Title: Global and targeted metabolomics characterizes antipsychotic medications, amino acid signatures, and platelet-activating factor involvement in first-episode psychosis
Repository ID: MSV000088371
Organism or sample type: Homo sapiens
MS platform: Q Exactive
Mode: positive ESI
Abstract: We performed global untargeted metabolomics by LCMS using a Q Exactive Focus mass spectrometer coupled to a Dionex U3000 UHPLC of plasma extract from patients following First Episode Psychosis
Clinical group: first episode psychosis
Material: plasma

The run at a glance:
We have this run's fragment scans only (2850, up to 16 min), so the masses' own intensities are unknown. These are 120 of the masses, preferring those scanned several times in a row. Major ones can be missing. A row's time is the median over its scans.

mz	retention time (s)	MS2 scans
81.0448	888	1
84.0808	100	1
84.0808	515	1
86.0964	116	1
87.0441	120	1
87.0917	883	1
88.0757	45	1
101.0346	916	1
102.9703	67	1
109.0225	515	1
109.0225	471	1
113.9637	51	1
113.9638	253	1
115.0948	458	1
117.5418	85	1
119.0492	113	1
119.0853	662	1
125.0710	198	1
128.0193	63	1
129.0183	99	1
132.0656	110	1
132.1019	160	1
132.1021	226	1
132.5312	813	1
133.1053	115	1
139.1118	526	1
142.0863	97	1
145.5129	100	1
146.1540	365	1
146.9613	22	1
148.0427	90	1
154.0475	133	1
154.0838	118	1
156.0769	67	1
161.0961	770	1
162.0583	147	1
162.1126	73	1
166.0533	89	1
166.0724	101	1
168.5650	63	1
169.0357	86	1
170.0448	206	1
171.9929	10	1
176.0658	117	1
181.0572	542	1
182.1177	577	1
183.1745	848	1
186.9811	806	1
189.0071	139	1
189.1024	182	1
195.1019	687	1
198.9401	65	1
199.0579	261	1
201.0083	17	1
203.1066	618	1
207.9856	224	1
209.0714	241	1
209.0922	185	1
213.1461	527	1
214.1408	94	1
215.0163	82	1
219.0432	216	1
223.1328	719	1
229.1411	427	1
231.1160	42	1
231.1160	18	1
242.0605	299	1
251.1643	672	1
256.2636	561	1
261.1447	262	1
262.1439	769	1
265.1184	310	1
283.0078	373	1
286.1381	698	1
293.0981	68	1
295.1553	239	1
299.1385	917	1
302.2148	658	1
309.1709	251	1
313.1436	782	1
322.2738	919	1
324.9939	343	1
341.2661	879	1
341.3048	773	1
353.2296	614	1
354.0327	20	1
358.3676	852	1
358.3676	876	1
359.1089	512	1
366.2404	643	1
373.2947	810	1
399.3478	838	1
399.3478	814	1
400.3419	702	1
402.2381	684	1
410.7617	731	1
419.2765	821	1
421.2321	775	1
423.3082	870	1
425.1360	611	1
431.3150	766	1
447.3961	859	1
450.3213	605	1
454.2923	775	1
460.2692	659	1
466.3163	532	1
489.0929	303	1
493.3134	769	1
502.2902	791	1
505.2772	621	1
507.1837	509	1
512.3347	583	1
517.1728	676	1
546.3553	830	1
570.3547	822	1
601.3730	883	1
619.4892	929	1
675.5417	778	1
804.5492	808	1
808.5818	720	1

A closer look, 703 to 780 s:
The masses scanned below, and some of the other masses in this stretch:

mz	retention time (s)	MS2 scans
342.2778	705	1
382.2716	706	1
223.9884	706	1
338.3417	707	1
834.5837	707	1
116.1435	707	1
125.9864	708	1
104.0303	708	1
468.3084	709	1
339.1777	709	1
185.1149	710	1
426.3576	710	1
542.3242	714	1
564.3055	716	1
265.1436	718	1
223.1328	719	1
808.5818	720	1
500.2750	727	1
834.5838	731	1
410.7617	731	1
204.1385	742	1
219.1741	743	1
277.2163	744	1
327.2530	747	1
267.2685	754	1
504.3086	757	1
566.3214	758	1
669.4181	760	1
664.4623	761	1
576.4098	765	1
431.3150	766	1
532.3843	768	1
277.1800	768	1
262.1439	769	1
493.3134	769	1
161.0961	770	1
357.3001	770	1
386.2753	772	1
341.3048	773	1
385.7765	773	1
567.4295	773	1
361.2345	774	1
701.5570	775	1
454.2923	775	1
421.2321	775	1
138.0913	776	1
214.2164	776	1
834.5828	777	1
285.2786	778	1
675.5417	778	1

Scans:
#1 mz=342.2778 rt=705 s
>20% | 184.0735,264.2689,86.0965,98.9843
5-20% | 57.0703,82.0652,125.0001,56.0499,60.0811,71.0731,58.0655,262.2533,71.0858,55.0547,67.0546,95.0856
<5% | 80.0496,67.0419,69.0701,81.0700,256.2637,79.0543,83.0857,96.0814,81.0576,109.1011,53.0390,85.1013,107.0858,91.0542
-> Low-mass fragments fit 95.0856 C7H11+, 86.0965 C5H12N+, 82.0652 C5H8N+, 71.0858 C5H11+, 67.0546 C5H7+, 60.0811 C3H10N+, 58.0655 C3H8N+, 57.0703 C4H9+, 56.0499 C3H6N+, 55.0547 C4H7+.

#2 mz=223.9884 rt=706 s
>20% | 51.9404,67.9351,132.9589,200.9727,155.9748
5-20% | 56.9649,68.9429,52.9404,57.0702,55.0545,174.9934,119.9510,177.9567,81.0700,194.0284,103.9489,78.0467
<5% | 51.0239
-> Reads as inorganic or metal-containing ion. Estimated probability 0.80.

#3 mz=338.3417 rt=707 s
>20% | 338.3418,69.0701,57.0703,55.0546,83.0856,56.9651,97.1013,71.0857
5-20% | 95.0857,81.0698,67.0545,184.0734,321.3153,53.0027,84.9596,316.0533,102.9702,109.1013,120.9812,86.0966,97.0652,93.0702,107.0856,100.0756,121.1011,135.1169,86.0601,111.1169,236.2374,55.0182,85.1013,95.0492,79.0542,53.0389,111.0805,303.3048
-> Mass differences fit NH3 to 321.3153, H2O + NH3 to 303.3048. Tentative formulas, best first: C22H44NO+, score 0.85. The first would be C22H43NO as [M+H]+. Assuming C22H44NO+: assigned ions: 321.3153 C22H41O+, 303.3048 C22H39+, 236.2374 C16H30N+, 135.1169 C10H15+, 121.1011 C9H13+, 111.1169 C8H15+, 111.0805 C7H11O+, 109.1013 C8H13+, 107.0856 C8H11+, 100.0756 C5H10NO+, 97.1013 C7H13+, 97.0652 C6H9O+, 95.0857 C7H11+, 95.0492 C6H7O+, 93.0702 C7H9+, 86.0966 C5H12N+, 86.0601 C4H8NO+, 85.1013 C6H13+, 83.0856 C6H11+, 81.0698 C6H9+, 79.0542 C6H7+, 71.0857 C5H11+, 69.0701 C5H9+, 67.0545 C5H7+, 57.0703 C4H9+, 55.0546 C4H7+, 55.0182 C3H3O+, 53.0389 C4H5+, 53.0027 C3HO+.

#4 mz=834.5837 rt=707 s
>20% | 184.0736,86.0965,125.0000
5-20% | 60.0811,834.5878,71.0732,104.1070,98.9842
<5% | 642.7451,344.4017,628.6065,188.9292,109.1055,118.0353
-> A weak lead: PC 36:2;O3, C44H84NO11P, [M+H]+. Estimated probability 0.53.
Peak formulas, by exact mass: 60.0811: C3H10N+; 86.0965: C5H12N+; 98.9842: H4O4P+; 104.1070: C5H14NO+; 125.0000: C2H6O4P+; 184.0736: C5H15NO4P+; 834.5878: precursor

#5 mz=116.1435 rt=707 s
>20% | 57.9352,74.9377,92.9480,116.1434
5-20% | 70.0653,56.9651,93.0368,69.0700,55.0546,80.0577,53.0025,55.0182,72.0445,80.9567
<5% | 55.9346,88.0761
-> Unassigned.

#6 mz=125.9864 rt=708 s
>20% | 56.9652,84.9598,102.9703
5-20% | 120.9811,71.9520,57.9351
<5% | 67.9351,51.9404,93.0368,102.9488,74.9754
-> Reads as inorganic or metal-containing ion. Estimated probability 0.80.

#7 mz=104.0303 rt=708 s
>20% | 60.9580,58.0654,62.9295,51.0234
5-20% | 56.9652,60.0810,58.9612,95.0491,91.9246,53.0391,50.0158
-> No confident match or formula.

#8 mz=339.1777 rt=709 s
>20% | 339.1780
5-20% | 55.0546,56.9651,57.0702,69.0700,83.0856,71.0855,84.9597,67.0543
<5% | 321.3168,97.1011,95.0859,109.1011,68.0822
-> Low-mass fragments fit 109.1011 C8H13+, 97.1011 C7H13+, 95.0859 C7H11+, 83.0856 C6H11+, 71.0855 C5H11+, 69.0700 C5H9+, 67.0543 C5H7+, 57.0702 C4H9+, 55.0546 C4H7+.

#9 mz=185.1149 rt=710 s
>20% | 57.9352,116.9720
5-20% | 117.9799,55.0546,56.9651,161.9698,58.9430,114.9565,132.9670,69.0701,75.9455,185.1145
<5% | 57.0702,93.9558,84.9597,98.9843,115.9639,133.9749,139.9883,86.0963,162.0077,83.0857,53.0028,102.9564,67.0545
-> No annotation.

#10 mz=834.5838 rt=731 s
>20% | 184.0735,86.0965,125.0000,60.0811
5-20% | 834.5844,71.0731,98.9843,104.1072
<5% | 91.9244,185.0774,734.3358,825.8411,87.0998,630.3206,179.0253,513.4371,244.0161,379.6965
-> A weak lead: PC 36:2;O3, C44H84NO11P, [M+H]+. Estimated probability 0.53.
Peak formulas, by exact mass: 60.0811: C3H10N+; 86.0965: C5H12N+; 98.9843: H4O4P+; 104.1072: C5H14NO+; 125.0000: C2H6O4P+; 184.0735: C5H15NO4P+; 834.5844: precursor

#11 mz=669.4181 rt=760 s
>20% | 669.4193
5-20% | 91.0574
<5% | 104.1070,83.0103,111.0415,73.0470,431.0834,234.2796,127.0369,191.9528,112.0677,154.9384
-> Ion formula C34H62NaO11+; adduct and structure open. This ion alone may not settle the call.

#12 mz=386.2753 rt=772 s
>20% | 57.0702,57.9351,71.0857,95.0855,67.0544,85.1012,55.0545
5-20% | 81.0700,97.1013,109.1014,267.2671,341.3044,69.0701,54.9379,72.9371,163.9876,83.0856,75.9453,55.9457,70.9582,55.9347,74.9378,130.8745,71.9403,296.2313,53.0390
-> Low-mass fragments fit 109.1014 C8H13+, 97.1013 C7H13+, 95.0855 C7H11+, 85.1012 C6H13+, 83.0856 C6H11+, 81.0700 C6H9+, 71.0857 C5H11+, 69.0701 C5H9+, 67.0544 C5H7+, 57.0702 C4H9+, 55.0545 C4H7+, 53.0390 C4H5+.

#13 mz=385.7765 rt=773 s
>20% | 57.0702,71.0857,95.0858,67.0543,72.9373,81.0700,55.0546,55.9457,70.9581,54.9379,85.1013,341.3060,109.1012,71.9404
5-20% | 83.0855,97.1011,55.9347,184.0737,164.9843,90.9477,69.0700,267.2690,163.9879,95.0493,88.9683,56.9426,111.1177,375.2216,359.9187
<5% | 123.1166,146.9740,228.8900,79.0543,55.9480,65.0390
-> Low-mass fragments fit 109.1012 C8H13+, 97.1011 C7H13+, 95.0858 C7H11+, 95.0493 C6H7O+, 85.1013 C6H13+, 83.0855 C6H11+, 81.0700 C6H9+, 71.0857 C5H11+, 69.0700 C5H9+, 67.0543 C5H7+, 57.0702 C4H9+, 55.0546 C4H7+.

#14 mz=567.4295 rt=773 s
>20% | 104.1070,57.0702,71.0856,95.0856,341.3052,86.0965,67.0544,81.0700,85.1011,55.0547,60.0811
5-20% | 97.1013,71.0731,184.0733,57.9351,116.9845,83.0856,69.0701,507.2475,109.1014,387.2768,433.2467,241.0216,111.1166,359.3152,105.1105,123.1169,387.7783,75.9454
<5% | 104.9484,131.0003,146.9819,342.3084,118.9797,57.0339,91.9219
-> Low-mass fragments fit 123.1169 C9H15+, 111.1166 C8H15+, 109.1014 C8H13+, 104.1070 C5H14NO+, 97.1013 C7H13+, 95.0856 C7H11+, 86.0965 C5H12N+, 85.1011 C6H13+, 83.0856 C6H11+, 81.0700 C6H9+, 71.0856 C5H11+, 69.0701 C5H9+, 67.0544 C5H7+, 60.0811 C3H10N+, 57.0702 C4H9+, 55.0547 C4H7+. Possible markers: 104.1070 (choline).

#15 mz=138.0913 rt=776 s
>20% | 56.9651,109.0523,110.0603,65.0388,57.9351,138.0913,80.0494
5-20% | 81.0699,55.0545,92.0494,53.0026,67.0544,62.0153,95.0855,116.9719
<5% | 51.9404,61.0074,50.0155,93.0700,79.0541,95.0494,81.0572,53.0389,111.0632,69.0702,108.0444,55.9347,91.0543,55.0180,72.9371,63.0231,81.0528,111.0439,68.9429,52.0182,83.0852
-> Ion formula C8H12NO+; adduct and structure open. Estimated probability 0.98.
Peak formulas, by exact mass: 53.0026: C3HO+ (C5H11N lost); 55.0545: C4H7+ (C4H5NO lost); 65.0388: C5H5+ (C3H7NO lost); 67.0544: C5H7+ (C3H5NO lost); 79.0541: C6H7+ (C2H5NO lost); 80.0494: C5H6N+ (C3H6O lost); 81.0699: C6H9+ (C2H3NO lost); 92.0494: C6H6N+ (C2H6O lost); 93.0700: C7H9+ (CH3NO lost); 95.0855: C7H11+ (HNCO lost); 109.0523: C6H7NO+•; 110.0603: C6H8NO+ (C2H4 lost); 138.0913: precursor

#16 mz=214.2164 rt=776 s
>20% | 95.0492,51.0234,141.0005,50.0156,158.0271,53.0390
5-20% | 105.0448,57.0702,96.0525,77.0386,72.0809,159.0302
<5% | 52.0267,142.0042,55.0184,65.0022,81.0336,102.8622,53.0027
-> Best ion formula, uncertain: C13H28NO+.

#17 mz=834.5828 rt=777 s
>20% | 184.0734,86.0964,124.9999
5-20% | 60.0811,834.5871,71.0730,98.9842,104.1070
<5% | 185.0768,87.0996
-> A weak lead: PC 36:2;O3, C44H84NO11P, [M+H]+. Estimated probability 0.53.
Peak formulas, by exact mass: 60.0811: C3H10N+; 86.0964: C5H12N+; 98.9842: H4O4P+; 104.1070: C5H14NO+; 124.9999: C2H6O4P+; 184.0734: C5H15NO4P+; 834.5871: precursor

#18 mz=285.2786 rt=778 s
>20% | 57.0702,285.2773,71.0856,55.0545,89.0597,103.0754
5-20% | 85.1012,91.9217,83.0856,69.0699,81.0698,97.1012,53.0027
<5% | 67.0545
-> [M+H]+ of C18H36O2; a weak lead is stearic acid, CCCCCCCCCCCCCCCCCC(=O)O or something close to it. Estimated probability 0.51. Likely class: Fatty Acyls.
Peak formulas, by exact mass: 55.0545: C4H7+; 57.0702: C4H9+; 67.0545: C5H7+; 69.0699: C5H9+; 71.0856: C5H11+; 81.0698: C6H9+; 83.0856: C6H11+; 85.1012: C6H13+; 97.1012: C7H13+ (C11H24O2 lost); 103.0754: C5H11O2+ (C13H26 lost); 285.2773: precursor

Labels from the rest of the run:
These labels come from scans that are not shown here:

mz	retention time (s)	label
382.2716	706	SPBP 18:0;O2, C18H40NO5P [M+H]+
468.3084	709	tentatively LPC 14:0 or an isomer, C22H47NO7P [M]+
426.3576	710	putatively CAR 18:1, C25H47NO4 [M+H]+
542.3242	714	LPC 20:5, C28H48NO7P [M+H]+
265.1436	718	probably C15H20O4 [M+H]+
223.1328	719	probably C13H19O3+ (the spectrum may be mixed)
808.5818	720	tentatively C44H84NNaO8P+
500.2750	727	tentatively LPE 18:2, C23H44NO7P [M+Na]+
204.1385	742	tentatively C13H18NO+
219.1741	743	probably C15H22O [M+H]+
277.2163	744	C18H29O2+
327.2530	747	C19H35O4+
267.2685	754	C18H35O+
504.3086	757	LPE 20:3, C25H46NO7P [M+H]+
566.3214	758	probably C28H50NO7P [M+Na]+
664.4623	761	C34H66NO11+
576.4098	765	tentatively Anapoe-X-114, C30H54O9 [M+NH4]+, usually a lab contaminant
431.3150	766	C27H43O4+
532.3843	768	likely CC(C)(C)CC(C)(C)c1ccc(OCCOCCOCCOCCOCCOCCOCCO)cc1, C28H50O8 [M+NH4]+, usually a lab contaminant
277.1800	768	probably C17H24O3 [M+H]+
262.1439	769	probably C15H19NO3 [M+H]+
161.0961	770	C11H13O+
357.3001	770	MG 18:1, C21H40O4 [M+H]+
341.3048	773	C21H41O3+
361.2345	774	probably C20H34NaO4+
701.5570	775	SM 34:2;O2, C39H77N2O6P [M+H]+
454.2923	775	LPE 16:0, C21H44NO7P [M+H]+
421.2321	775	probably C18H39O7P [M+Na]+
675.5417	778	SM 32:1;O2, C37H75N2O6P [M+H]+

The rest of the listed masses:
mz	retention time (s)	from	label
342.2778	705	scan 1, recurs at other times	unknown (perhaps background, or a peak's tail)
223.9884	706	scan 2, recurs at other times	probably an inorganic or metal-containing ion (perhaps background, or a peak's tail)
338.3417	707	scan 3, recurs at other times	unknown (perhaps background, or a peak's tail)
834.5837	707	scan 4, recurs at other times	tentatively PC 36:2;O3, C44H84NO11P [M+H]+ (perhaps background, or a peak's tail)
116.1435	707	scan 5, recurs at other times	unknown (perhaps background, or a peak's tail)
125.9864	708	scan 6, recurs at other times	probably an inorganic or metal-containing ion (perhaps background, or a peak's tail)
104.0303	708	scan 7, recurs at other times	unknown (perhaps background, or a peak's tail)
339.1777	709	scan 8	unknown
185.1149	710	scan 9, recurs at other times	unknown (perhaps background, or a peak's tail)
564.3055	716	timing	probably [M+Na]+ of the molecule that gives 542.3242 (LPC 20:5)
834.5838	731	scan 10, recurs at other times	tentatively PC 36:2;O3, C44H84NO11P [M+H]+ (perhaps background, or a peak's tail)
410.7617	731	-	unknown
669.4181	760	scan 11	probably C34H62NaO11+
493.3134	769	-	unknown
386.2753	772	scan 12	unknown
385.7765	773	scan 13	unknown
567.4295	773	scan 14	unknown
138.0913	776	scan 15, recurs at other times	C8H12NO+ (perhaps background, or a peak's tail)
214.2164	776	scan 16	tentatively C13H28NO+
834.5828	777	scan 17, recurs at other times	tentatively PC 36:2;O3, C44H84NO11P [M+H]+ (perhaps background, or a peak's tail)
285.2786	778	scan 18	tentatively stearic acid or an isomer, C18H36O2 [M+H]+

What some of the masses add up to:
- At 714 s, 2 masses probably come from one molecule, LPC 20:5 (C28H48NO7P): 542.3242 [M+H]+ and 564.3055 [M+Na]+.